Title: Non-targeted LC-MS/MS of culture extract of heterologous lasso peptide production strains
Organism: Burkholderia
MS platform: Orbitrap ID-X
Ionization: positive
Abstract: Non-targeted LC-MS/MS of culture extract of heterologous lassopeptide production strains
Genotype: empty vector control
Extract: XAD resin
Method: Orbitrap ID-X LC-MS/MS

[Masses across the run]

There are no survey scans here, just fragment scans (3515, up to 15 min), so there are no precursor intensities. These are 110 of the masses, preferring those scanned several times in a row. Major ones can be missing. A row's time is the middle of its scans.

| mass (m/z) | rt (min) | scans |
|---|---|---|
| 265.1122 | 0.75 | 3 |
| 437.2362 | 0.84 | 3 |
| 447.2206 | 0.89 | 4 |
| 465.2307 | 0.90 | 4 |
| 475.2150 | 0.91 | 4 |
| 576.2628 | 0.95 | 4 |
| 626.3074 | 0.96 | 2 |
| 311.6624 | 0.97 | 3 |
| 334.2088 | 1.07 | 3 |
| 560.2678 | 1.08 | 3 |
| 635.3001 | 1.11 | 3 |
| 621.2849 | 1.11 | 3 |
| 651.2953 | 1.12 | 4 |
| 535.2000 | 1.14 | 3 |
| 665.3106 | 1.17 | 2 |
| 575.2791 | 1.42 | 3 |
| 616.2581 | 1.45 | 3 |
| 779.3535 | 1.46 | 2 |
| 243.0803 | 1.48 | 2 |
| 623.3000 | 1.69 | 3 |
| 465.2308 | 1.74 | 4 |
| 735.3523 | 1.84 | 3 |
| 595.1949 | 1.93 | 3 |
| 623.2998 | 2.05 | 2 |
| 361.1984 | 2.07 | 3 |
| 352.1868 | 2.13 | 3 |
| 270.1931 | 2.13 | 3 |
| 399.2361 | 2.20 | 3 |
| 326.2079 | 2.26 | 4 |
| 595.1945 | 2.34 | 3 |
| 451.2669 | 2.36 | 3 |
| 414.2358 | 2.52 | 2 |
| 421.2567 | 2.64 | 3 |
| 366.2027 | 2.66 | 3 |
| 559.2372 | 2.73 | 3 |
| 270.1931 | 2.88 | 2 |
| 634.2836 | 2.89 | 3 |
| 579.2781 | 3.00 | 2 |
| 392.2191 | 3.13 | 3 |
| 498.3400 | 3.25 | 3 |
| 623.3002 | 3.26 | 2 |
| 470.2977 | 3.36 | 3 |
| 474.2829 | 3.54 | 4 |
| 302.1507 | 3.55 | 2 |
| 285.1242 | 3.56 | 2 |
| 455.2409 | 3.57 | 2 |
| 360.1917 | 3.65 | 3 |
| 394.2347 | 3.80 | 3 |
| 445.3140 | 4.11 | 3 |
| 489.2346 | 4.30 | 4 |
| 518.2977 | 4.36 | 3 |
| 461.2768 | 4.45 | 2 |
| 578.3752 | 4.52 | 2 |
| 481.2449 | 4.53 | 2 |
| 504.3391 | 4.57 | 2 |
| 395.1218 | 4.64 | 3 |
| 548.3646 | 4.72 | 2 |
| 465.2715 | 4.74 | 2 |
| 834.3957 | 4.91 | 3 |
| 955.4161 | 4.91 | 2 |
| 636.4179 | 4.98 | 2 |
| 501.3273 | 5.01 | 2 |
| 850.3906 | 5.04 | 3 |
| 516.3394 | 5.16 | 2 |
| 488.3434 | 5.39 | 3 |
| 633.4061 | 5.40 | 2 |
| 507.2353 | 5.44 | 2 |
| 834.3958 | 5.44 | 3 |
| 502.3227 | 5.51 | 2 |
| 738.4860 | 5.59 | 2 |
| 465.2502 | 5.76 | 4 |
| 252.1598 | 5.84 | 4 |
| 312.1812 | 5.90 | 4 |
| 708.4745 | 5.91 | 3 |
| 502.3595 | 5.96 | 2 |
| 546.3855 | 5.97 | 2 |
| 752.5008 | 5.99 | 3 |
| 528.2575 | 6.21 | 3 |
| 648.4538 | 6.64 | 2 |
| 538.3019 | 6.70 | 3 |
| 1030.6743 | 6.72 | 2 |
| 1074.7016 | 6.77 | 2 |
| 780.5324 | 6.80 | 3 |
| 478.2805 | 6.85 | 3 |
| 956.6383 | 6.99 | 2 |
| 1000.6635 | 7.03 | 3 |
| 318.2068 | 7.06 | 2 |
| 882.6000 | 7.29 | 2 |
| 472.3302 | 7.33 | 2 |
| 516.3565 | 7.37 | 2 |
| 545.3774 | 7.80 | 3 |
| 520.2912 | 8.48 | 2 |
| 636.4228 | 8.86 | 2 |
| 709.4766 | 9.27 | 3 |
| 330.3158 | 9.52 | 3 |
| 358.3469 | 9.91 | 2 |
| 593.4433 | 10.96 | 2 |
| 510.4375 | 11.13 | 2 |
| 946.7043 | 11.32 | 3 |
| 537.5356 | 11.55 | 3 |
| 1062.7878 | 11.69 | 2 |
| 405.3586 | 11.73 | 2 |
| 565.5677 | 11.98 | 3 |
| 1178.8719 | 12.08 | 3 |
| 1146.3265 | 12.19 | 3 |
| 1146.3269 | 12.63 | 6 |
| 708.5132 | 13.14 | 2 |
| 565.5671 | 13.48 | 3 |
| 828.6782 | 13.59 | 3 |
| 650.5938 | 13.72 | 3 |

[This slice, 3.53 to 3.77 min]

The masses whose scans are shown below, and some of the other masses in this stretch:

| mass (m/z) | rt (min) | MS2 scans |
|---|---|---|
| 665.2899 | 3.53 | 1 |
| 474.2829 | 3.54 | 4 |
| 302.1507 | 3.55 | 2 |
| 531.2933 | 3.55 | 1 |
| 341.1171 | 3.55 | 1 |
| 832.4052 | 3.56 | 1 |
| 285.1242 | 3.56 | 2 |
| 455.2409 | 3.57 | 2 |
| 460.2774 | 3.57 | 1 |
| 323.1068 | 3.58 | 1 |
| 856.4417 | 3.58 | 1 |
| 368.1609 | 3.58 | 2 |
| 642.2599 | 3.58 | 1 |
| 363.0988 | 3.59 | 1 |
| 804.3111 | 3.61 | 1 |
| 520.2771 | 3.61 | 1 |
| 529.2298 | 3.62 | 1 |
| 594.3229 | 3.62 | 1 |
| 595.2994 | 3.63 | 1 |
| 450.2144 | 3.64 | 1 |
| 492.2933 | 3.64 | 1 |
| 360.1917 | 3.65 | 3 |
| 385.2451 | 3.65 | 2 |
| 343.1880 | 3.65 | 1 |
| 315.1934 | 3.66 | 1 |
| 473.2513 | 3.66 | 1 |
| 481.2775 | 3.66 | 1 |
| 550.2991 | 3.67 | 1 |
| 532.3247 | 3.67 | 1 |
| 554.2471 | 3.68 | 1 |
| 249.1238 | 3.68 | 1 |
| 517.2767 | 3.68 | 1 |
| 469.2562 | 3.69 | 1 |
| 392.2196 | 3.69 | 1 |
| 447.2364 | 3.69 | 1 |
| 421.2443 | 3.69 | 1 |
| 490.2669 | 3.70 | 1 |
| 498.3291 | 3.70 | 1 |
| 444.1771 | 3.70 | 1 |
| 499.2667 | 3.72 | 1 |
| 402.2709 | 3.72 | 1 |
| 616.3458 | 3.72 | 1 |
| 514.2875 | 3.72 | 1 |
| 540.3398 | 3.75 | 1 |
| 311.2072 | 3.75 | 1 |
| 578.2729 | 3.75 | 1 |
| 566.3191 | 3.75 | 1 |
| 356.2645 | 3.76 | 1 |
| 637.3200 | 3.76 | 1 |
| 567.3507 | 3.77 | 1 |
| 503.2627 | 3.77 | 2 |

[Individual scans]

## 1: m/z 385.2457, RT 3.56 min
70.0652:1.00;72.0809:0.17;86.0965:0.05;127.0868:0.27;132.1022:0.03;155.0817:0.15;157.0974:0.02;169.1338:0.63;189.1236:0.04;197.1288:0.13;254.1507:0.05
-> Likely formula C18H32N4O5 ([M+H]+, ion C18H33N4O5+). Likely class: Polypeptides.
Peaks:
  254.1507 C12H20N3O3+
  197.1288 C10H17N2O2+
  169.1338 C9H17N2O+
  155.0817 C7H11N2O2+
  127.0868 C6H11N2O+
  86.0965 C5H12N+
  72.0809 C4H10N+
  70.0652 C4H8N+

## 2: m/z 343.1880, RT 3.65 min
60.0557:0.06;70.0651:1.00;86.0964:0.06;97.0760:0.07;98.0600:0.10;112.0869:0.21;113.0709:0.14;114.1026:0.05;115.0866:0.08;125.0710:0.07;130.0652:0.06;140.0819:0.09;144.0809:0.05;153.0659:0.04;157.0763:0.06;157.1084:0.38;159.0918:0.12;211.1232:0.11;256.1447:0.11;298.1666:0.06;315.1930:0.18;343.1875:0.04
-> Best ion formula, uncertain: C17H23N6O2+.
Peaks:
  343.1875 C17H23N6O2+ precursor
  315.1930 C16H23N6O+ (CO lost)
  298.1666 C16H20N5O+ (CH3NO lost)
  256.1447 C15H18N3O+ (C2H5N3O lost)
  211.1232 C14H15N2+
  159.0918 C10H11N2+
  157.1084 C6H13N4O+
  157.0763 C10H9N2+
  144.0809 C10H10N+
  140.0819 C6H10N3O+
  130.0652 C9H8N+
  125.0710 C6H9N2O+
  115.0866 C5H11N2O+
  114.1026 C5H12N3+
  113.0709 C5H9N2O+
  112.0869 C5H10N3+
  98.0600 C5H8NO+
  97.0760 C5H9N2+
  86.0964 C5H12N+
  70.0651 C4H8N+

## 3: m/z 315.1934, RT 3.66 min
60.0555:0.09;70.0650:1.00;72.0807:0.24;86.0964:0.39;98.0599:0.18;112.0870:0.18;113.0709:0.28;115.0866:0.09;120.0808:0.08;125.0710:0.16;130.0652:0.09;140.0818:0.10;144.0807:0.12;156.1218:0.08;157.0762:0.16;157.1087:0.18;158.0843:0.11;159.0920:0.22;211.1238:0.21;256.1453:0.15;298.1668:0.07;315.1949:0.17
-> Candidate ion formulas, none certain: C16H23N6O+, score 0.65. The first would be C16H22N6O as [M+H]+. Assuming C16H23N6O+: fragment formulas: 298.1668 C16H20N5O+, 256.1453 C15H18N3O+, 211.1238 C14H15N2+, 159.0920 C10H11N2+, 157.1087 C6H13N4O+, 157.0762 C10H9N2+, 144.0807 C10H10N+, 140.0818 C6H10N3O+, 130.0652 C9H8N+, 125.0710 C6H9N2O+, 120.0808 C8H10N+, 115.0866 C5H11N2O+, 113.0709 C5H9N2O+, 112.0870 C5H10N3+, 98.0599 C5H8NO+, 86.0964 C5H12N+, 72.0807 C4H10N+, 70.0650 C4H8N+.

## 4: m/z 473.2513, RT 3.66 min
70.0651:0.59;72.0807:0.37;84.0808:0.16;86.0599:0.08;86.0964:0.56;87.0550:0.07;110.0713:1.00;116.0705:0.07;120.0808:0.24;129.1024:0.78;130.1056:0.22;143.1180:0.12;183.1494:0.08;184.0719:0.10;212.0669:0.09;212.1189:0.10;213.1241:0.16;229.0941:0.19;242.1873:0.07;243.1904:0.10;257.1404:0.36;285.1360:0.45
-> Best ion formula, uncertain: C23H33N6O5+.
Peaks:
  285.1360 C17H19NO3+•
  257.1404 C14H17N4O+
  242.1873 C12H24N3O2+
  229.0941 C8H13N4O4+
  213.1241 C10H17N2O3+
  212.1189 C13H14N3+
  212.0669 C8H10N3O4+
  184.0719 C7H10N3O3+
  183.1494 C10H19N2O+
  143.1180 C7H15N2O+
  129.1024 C6H13N2O+
  120.0808 C8H10N+
  116.0705 C5H10NO2+
  110.0713 C5H8N3+
  87.0550 C3H7N2O+
  86.0964 C5H12N+
  86.0599 C4H8NO+
  84.0808 C5H10N+
  72.0807 C4H10N+
  70.0651 C4H8N+

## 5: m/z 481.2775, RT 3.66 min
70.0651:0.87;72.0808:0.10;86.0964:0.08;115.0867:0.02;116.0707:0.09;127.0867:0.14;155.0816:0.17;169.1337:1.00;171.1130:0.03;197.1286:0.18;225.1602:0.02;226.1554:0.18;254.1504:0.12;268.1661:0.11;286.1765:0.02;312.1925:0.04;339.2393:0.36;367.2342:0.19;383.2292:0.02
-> Best ion formula, uncertain: C22H37N6O6+. Another ion of the same compound would help confirm this.
Peaks:
  367.2342 C18H31N4O4+
  339.2393 C17H31N4O3+
  312.1925 C15H26N3O4+
  268.1661 C13H22N3O3+
  254.1504 C12H20N3O3+
  226.1554 C11H20N3O2+
  197.1286 C10H17N2O2+
  169.1337 C9H17N2O+
  155.0816 C7H11N2O2+
  127.0867 C6H11N2O+
  116.0707 C5H10NO2+
  86.0964 C5H12N+
  72.0808 C4H10N+
  70.0651 C4H8N+

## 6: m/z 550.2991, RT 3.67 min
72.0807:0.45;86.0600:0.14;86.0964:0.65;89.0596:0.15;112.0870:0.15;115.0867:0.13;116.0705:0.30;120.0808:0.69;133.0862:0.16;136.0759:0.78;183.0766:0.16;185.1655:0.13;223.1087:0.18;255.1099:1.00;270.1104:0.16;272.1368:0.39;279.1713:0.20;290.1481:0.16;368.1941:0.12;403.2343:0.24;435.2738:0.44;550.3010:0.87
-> Small ions: 136.0759 C8H10NO+, 120.0808 C8H10N+, 116.0705 C5H10NO2+, 115.0867 C5H11N2O+, 112.0870 C5H10N3+, 89.0596 C4H9O2+, 86.0964 C5H12N+, 86.0600 C4H8NO+, 72.0807 C4H10N+. Commonly read as 136.0759 (tyrosine immonium), 120.0808 (phenylalanine immonium), 86.0964 (leucine or isoleucine immonium), though other structures fit.

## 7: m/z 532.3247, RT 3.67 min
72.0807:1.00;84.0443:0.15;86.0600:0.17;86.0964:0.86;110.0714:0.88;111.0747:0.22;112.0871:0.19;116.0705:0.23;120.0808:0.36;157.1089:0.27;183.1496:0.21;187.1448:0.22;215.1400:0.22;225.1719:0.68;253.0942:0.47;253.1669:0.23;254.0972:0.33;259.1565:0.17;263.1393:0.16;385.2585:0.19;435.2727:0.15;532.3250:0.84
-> Small ions: 120.0808 C8H10N+, 116.0705 C5H10NO2+, 112.0871 C5H10N3+, 110.0714 C5H8N3+, 86.0964 C5H12N+, 86.0600 C4H8NO+, 84.0443 C4H6NO+, 72.0807 C4H10N+. Commonly read as 120.0808 (phenylalanine immonium), 110.0714 (histidine immonium), 86.0964 (leucine or isoleucine immonium), though other structures fit.

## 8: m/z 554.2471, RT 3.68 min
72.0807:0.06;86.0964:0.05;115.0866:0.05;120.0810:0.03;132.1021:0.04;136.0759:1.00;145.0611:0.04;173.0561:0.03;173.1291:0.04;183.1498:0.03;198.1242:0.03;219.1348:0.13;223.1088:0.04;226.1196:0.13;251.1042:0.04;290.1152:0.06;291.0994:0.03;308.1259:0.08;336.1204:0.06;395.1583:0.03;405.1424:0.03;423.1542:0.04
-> Small ions: 136.0759 C8H10NO+, 86.0964 C5H12N+, 72.0807 C4H10N+. Commonly read as 136.0759 (tyrosine immonium), though other structures fit.

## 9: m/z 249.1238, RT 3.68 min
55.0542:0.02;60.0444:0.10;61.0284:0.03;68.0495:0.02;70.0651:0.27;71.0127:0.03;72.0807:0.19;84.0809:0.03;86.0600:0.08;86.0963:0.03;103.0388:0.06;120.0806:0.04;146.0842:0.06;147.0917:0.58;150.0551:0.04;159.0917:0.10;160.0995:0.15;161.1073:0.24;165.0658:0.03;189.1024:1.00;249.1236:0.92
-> Likely formula C13H16N2O3 ([M+H]+, ion C13H17N2O3+). Likely class: Benzimidazoles.
Peaks:
  249.1236 C13H17N2O3+ precursor
  189.1024 C11H13N2O+ (C2H4O2 lost)
  161.1073 C10H13N2+ (C3H4O3 lost)
  160.0995 C10H12N2+•
  159.0917 C10H11N2+ (C3H6O3 lost)
  150.0551 C8H8NO2+ (C5H9NO lost)
  147.0917 C9H11N2+
  103.0388 C4H7O3+
  86.0600 C4H8NO+
  72.0807 C4H10N+
  70.0651 C4H8N+
  60.0444 C2H6NO+
Candidates for C13H16N2O3 [M+H]+, with the chance of each:
  COC(=O)C(O)Cn1cnc2cc(C)c(C)cc21 (in silico) (12%)
  something else (88%)

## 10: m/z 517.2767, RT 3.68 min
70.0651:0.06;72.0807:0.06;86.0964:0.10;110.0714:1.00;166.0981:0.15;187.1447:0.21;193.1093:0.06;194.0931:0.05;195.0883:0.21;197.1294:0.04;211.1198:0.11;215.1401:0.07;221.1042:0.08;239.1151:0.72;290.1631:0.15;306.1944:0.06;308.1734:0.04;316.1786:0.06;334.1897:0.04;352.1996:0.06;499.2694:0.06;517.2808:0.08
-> Likely formula C25H36N6O6 ([M+H]+, ion C25H37N6O6+). Likely class: Polypeptides.
Peaks:
  517.2808 C25H37N6O6+ precursor
  290.1631 C16H22N2O3+•
  239.1151 C12H17NO4+•
  221.1042 C10H13N4O2+
  215.1401 C10H19N2O3+
  211.1198 C9H15N4O2+
  195.0883 C8H11N4O2+
  194.0931 C9H12N3O2+
  193.1093 C9H13N4O+
  187.1447 C9H19N2O2+
  166.0981 C8H12N3O+
  110.0714 C5H8N3+
  86.0964 C5H12N+
  72.0807 C4H10N+
  70.0651 C4H8N+

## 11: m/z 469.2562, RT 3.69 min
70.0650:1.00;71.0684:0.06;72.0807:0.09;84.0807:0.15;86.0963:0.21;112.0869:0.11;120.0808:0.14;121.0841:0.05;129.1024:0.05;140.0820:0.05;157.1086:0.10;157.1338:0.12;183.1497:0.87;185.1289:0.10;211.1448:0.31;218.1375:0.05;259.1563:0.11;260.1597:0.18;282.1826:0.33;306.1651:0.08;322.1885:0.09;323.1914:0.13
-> Small ions: 157.1338 C8H17N2O+, 157.1086 C6H13N4O+, 140.0820 C6H10N3O+, 129.1024 C6H13N2O+, 120.0808 C8H10N+, 112.0869 C5H10N3+, 86.0963 C5H12N+, 84.0807 C5H10N+, 72.0807 C4H10N+, 70.0650 C4H8N+. Commonly read as 86.0963 (leucine or isoleucine immonium), 70.0650 (proline immonium), though other structures fit. Candidate ion formulas, none certain: C24H33N6O4+, score 0.09.

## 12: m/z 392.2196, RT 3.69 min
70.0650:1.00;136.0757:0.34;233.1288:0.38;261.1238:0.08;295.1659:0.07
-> Likely formula C20H29N3O5 ([M+H]+, ion C20H30N3O5+).
Peaks:
  295.1659 C15H23N2O4+ (C5H7NO lost)
  261.1238 C14H17N2O3+
  233.1288 C13H17N2O2+
  136.0757 C8H10NO+
  70.0650 C4H8N+
Candidates for C20H29N3O5 [M+H]+, with the chance of each:
  Pro-Tyr-Leu, CC(C)CC(NC(=O)C(Cc1ccc(O)cc1)NC(=O)C1CCCN1)C(=O)O (22%)
  Pro-Tyr-Ile, CCC(C)C(NC(=O)C(Cc1ccc(O)cc1)NC(=O)C1CCCN1)C(=O)O (16%)
  something else (62%)

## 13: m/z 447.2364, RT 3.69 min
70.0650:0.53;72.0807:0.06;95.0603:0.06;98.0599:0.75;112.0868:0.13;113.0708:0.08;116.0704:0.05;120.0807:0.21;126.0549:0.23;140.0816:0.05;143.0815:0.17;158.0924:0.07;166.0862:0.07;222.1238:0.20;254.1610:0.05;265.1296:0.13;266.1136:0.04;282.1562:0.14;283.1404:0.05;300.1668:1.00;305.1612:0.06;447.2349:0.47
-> Likely formula C21H30N6O5 ([M+H]+, ion C21H31N6O5+).
Peaks:
  447.2349 C21H31N6O5+ precursor
  305.1612 C15H21N4O3+
  300.1668 C12H22N5O4+
  283.1404 C12H19N4O4+
  282.1562 C12H20N5O3+
  266.1136 C12H16N3O4+
  265.1296 C12H17N4O3+
  254.1610 C11H20N5O2+
  222.1238 C11H16N3O2+
  166.0862 C9H12NO2+
  158.0924 C6H12N3O2+
  143.0815 C6H11N2O2+
  140.0816 C6H10N3O+
  126.0549 C6H8NO2+
  120.0807 C8H10N+
  116.0704 C5H10NO2+
  113.0708 C5H9N2O+
  112.0868 C5H10N3+
  98.0599 C5H8NO+
  95.0603 C5H7N2+
  72.0807 C4H10N+
  70.0650 C4H8N+
Candidates for C21H30N6O5 [M+H]+, with the chance of each:
  NC(N)=NCCCC(NC(=O)C1CCCN1C(=O)C(N)Cc1ccccc1)C(=O)C(=O)O (13%)
  something else (87%)

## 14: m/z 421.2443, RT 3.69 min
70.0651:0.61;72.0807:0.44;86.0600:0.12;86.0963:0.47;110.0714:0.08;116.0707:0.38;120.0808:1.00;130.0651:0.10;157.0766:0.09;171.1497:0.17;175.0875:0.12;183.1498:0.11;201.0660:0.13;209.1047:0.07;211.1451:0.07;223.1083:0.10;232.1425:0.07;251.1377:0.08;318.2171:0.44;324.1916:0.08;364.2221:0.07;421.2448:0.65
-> Small ions: 171.1497 C9H19N2O+, 157.0766 C10H9N2+, 130.0651 C9H8N+, 120.0808 C8H10N+, 116.0707 C5H10NO2+, 110.0714 C5H8N3+, 86.0963 C5H12N+, 86.0600 C4H8NO+, 72.0807 C4H10N+, 70.0651 C4H8N+. Commonly read as 120.0808 (phenylalanine immonium), 86.0963 (leucine or isoleucine immonium), 70.0651 (proline immonium), though other structures fit.

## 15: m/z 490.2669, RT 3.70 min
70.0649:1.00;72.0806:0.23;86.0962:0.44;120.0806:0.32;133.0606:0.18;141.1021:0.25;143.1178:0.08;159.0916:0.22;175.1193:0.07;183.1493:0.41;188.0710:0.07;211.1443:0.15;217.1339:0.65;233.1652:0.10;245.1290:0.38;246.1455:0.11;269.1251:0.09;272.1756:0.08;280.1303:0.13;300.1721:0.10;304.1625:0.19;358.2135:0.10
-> Likely formula C24H35N5O6 ([M+H]+, ion C24H36N5O6+).
Peaks:
  358.2135 C20H28N3O3+
  304.1625 C11H22N5O5+
  280.1303 C13H18N3O4+
  272.1756 C16H22N3O+
  269.1251 C11H17N4O4+
  246.1455 C10H20N3O4+
  245.1290 C14H17N2O2+
  233.1652 C14H21N2O+
  217.1339 C13H17N2O+
  211.1443 C11H19N2O2+
  188.0710 C11H10NO2+
  183.1493 C10H19N2O+
  175.1193 C6H15N4O2+
  159.0916 C10H11N2+
  143.1178 C7H15N2O+
  141.1021 C7H13N2O+
  133.0606 C4H9N2O3+
  120.0806 C8H10N+
  86.0962 C5H12N+
  72.0806 C4H10N+
  70.0649 C4H8N+
Candidates for C24H35N5O6 [M+H]+, with the chance of each:
  CC(C)CC(N)C(=O)N1CCCC1C(=O)NC(Cc1ccccc1)C(=O)NC(CC(N)=O)C(=O)O (in silico) (9%)
  CCC(C)C(N)C(=O)N1CCCC1C(=O)NC(Cc1ccccc1)C(=O)NC(CC(N)=O)C(=O)O (in silico) (6%)
  something else (85%)

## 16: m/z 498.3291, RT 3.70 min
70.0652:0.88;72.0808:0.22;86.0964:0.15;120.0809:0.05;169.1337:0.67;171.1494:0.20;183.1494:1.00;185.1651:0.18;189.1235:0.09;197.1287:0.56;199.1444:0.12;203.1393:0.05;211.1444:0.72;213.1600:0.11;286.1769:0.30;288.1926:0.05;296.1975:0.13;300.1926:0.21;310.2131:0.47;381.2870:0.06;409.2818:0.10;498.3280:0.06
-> Likely formula C24H43N5O6 ([M+H]+, ion C24H44N5O6+). Likely class: Polypeptides.
Peaks:
  498.3280 C24H44N5O6+ precursor
  409.2818 C21H37N4O4+ (C3H7NO2 lost)
  381.2870 C20H37N4O3+
  310.2131 C16H28N3O3+
  300.1926 C14H26N3O4+
  296.1975 C15H26N3O3+
  288.1926 C13H26N3O4+
  286.1769 C13H24N3O4+
  213.1600 C11H21N2O2+
  211.1444 C11H19N2O2+
  203.1393 C9H19N2O3+
  199.1444 C10H19N2O2+
  197.1287 C10H17N2O2+
  189.1235 C8H17N2O3+
  185.1651 C10H21N2O+
  183.1494 C10H19N2O+
  171.1494 C9H19N2O+
  169.1337 C9H17N2O+
  120.0809 C8H10N+
  86.0964 C5H12N+
  72.0808 C4H10N+
  70.0652 C4H8N+

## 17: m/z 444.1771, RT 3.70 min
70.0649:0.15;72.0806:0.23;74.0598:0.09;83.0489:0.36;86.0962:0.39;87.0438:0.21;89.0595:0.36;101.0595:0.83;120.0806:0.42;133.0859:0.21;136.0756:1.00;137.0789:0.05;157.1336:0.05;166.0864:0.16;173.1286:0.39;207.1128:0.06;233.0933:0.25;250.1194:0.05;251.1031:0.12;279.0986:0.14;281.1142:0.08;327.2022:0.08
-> Best ion formula, uncertain: C22H26N3O7+.
Peaks:
  281.1142 C13H17N2O5+
  279.0986 C13H15N2O5+
  251.1031 C12H15N2O4+
  250.1194 C12H16N3O3+
  207.1128 C11H15N2O2+
  173.1286 C8H17N2O2+
  166.0864 C9H12NO2+
  157.1336 C8H17N2O+
  136.0756 C8H10NO+
  120.0806 C8H10N+
  101.0595 C5H9O2+
  89.0595 C4H9O2+
  87.0438 C4H7O2+
  86.0962 C5H12N+
  83.0489 C5H7O+
  74.0598 C3H8NO+
  72.0806 C4H10N+
  70.0649 C4H8N+
Candidates for C22H25N3O7 [M+H]+, with the chance of each:
  Asp-Tyr-Phe, NC(CC(=O)O)C(=O)NC(Cc1ccc(O)cc1)C(=O)NC(Cc1ccccc1)C(=O)O (19%)
  Phe-Tyr-Asp, NC(Cc1ccccc1)C(=O)NC(Cc1ccc(O)cc1)C(=O)NC(CC(=O)O)C(=O)O (11%)
  Tyr-Asp-Phe, NC(Cc1ccc(O)cc1)C(=O)NC(CC(=O)O)C(=O)NC(Cc1ccccc1)C(=O)O (10%)
  Tyr-Phe-Asp, NC(Cc1ccc(O)cc1)C(=O)NC(Cc1ccccc1)C(=O)NC(CC(=O)O)C(=O)O (5%)
  something else (55%)

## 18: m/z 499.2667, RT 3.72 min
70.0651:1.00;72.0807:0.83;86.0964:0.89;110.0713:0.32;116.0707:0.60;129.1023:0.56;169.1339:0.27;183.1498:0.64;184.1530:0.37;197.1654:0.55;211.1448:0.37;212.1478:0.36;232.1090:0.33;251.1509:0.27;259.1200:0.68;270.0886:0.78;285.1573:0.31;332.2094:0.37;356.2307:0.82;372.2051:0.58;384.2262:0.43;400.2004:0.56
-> Best ion formula, uncertain: C25H35N6O5+. Another ion of the same compound would help confirm this.
Peaks:
  384.2262 C20H28N6O2+•
  285.1573 C14H23NO5+•
  270.0886 C16H14O4+•
  259.1200 C13H15N4O2+
  251.1509 C12H19N4O2+
  232.1090 C12H14N3O2+
  211.1448 C11H19N2O2+
  197.1654 C11H21N2O+
  183.1498 C10H19N2O+
  169.1339 C9H17N2O+
  129.1023 C6H13N2O+
  116.0707 C5H10NO2+
  110.0713 C5H8N3+
  86.0964 C5H12N+
  72.0807 C4H10N+
  70.0651 C4H8N+

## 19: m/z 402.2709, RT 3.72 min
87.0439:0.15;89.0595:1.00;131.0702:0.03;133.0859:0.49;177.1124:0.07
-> Likely formula C17H36O9 ([M+NH4]+, ion C17H40NO9+). Likely class: Organooxygen compounds.
Peaks:
  177.1124 C8H17O4+
  89.0595 C4H9O2+
  87.0439 C4H7O2+
Candidates for C17H36O9 [M+NH4]+, with the chance of each:
  COCCOCCOCCOCCOCCOCCOCCOCCO (23%)
  OCCOCCOCCOCCCOCCOCCOCCOCCO (in silico) (6%)
  OCCOCCOCCCOCCOCCOCCOCCOCCO (in silico) (3%)
  something else (68%)

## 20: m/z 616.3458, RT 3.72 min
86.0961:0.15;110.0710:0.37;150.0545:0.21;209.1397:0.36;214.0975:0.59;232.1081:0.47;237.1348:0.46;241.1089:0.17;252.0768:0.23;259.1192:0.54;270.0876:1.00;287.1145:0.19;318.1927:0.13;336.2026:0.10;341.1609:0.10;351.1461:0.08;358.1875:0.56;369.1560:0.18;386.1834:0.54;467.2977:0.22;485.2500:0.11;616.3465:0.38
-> Small ions: 110.0710 C5H8N3+, 86.0961 C5H12N+. Commonly read as 110.0710 (histidine immonium), 86.0961 (leucine or isoleucine immonium), though other structures fit.

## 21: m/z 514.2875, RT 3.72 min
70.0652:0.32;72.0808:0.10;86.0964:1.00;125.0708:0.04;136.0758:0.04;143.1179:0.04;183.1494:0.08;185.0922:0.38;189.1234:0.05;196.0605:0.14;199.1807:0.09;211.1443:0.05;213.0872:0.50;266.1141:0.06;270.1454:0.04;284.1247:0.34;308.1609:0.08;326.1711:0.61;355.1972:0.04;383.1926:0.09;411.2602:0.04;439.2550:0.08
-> Likely formula C23H39N5O8 ([M+H]+, ion C23H40N5O8+).
Peaks:
  439.2550 C21H35N4O6+ (C2H5NO2 lost)
  383.1926 C17H27N4O6+
  326.1711 C15H24N3O5+
  308.1609 C15H22N3O4+
  284.1247 C12H18N3O5+
  270.1454 C12H20N3O4+
  266.1141 C12H16N3O4+
  213.0872 C9H13N2O4+
  211.1443 C11H19N2O2+
  199.1807 C11H23N2O+
  196.0605 C9H10NO4+
  189.1234 C8H17N2O3+
  185.0922 C8H13N2O3+
  183.1494 C10H19N2O+
  86.0964 C5H12N+
  72.0808 C4H10N+
  70.0652 C4H8N+

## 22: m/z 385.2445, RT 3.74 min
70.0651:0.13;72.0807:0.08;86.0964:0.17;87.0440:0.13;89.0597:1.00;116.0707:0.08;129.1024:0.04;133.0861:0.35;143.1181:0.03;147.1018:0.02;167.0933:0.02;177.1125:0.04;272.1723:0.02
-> Best ion formula, uncertain: C18H33N4O5+. May be an in-source fragment.
Peaks:
  116.0707 C5H10NO2+
  87.0440 C4H7O2+
  86.0964 C5H12N+
  72.0807 C4H10N+
  70.0651 C4H8N+

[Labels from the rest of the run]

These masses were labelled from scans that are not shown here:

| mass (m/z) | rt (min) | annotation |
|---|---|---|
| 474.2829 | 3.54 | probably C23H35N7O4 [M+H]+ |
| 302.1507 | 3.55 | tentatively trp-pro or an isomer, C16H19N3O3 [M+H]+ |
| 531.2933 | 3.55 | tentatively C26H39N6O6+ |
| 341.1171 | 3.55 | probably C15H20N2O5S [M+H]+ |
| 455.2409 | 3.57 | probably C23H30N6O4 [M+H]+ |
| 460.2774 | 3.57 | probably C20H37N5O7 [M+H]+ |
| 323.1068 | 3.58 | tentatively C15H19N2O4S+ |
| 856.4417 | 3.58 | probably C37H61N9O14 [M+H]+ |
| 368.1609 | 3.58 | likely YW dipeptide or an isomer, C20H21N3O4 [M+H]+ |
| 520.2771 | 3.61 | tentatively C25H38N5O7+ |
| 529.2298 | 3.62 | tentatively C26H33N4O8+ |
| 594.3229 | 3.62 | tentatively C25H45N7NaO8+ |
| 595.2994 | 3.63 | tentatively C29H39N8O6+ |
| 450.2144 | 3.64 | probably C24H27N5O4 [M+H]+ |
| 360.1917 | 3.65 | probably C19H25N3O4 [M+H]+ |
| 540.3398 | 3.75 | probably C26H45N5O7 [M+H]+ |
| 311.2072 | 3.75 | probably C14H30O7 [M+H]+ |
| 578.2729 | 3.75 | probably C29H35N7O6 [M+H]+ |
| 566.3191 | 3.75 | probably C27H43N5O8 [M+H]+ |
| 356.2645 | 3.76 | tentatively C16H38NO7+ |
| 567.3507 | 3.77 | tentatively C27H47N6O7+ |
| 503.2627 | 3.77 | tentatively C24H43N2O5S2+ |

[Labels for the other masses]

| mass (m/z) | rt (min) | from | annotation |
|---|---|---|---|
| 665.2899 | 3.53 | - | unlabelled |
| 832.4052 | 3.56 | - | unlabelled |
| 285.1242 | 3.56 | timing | probably [M+H-NH3]+ of the molecule that gives 302.1507 (tentatively trp-pro or an isomer) |
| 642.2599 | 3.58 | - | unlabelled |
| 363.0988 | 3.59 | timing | probably [M+Na]+ of the molecule that gives 341.1171 (C15H20N2O5S) |
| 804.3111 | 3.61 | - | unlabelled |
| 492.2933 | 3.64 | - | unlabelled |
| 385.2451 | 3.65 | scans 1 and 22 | probably C18H32N4O5 [M+H]+ |
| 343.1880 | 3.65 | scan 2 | tentatively C17H23N6O2+ |
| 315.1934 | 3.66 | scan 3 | unlabelled |
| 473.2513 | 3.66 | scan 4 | tentatively C23H33N6O5+ |
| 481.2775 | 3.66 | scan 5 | tentatively C22H37N6O6+ |
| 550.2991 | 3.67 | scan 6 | unlabelled |
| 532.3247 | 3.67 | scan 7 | unlabelled |
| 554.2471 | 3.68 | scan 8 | unlabelled |
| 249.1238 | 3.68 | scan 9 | probably C13H16N2O3 [M+H]+ |
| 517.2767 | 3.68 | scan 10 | probably C25H36N6O6 [M+H]+ |
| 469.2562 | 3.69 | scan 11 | unlabelled |
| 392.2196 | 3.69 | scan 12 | probably C20H29N3O5 [M+H]+ |
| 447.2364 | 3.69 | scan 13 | probably C21H30N6O5 [M+H]+ |
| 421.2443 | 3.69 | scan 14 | unlabelled |
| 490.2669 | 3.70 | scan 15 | probably C24H35N5O6 [M+H]+ |
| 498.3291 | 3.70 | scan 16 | probably C24H43N5O6 [M+H]+ |
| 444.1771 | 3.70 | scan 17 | tentatively C22H26N3O7+ |
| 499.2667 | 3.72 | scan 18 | tentatively C25H35N6O5+ |
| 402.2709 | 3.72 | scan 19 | probably C17H36O9 [M+NH4]+ |
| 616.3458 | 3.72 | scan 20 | unlabelled |
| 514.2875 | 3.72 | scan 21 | probably C23H39N5O8 [M+H]+ |
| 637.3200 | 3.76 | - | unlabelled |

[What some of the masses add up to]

- At 3.55 min, 2 masses probably come from one molecule, tentatively trp-pro or an isomer (C16H19N3O3): 302.1507 [M+H]+ and 285.1242 [M+H-NH3]+.
- At 3.55 min, 2 masses probably come from one molecule, C15H20N2O5S: 341.1171 [M+H]+ and 363.0988 [M+Na]+.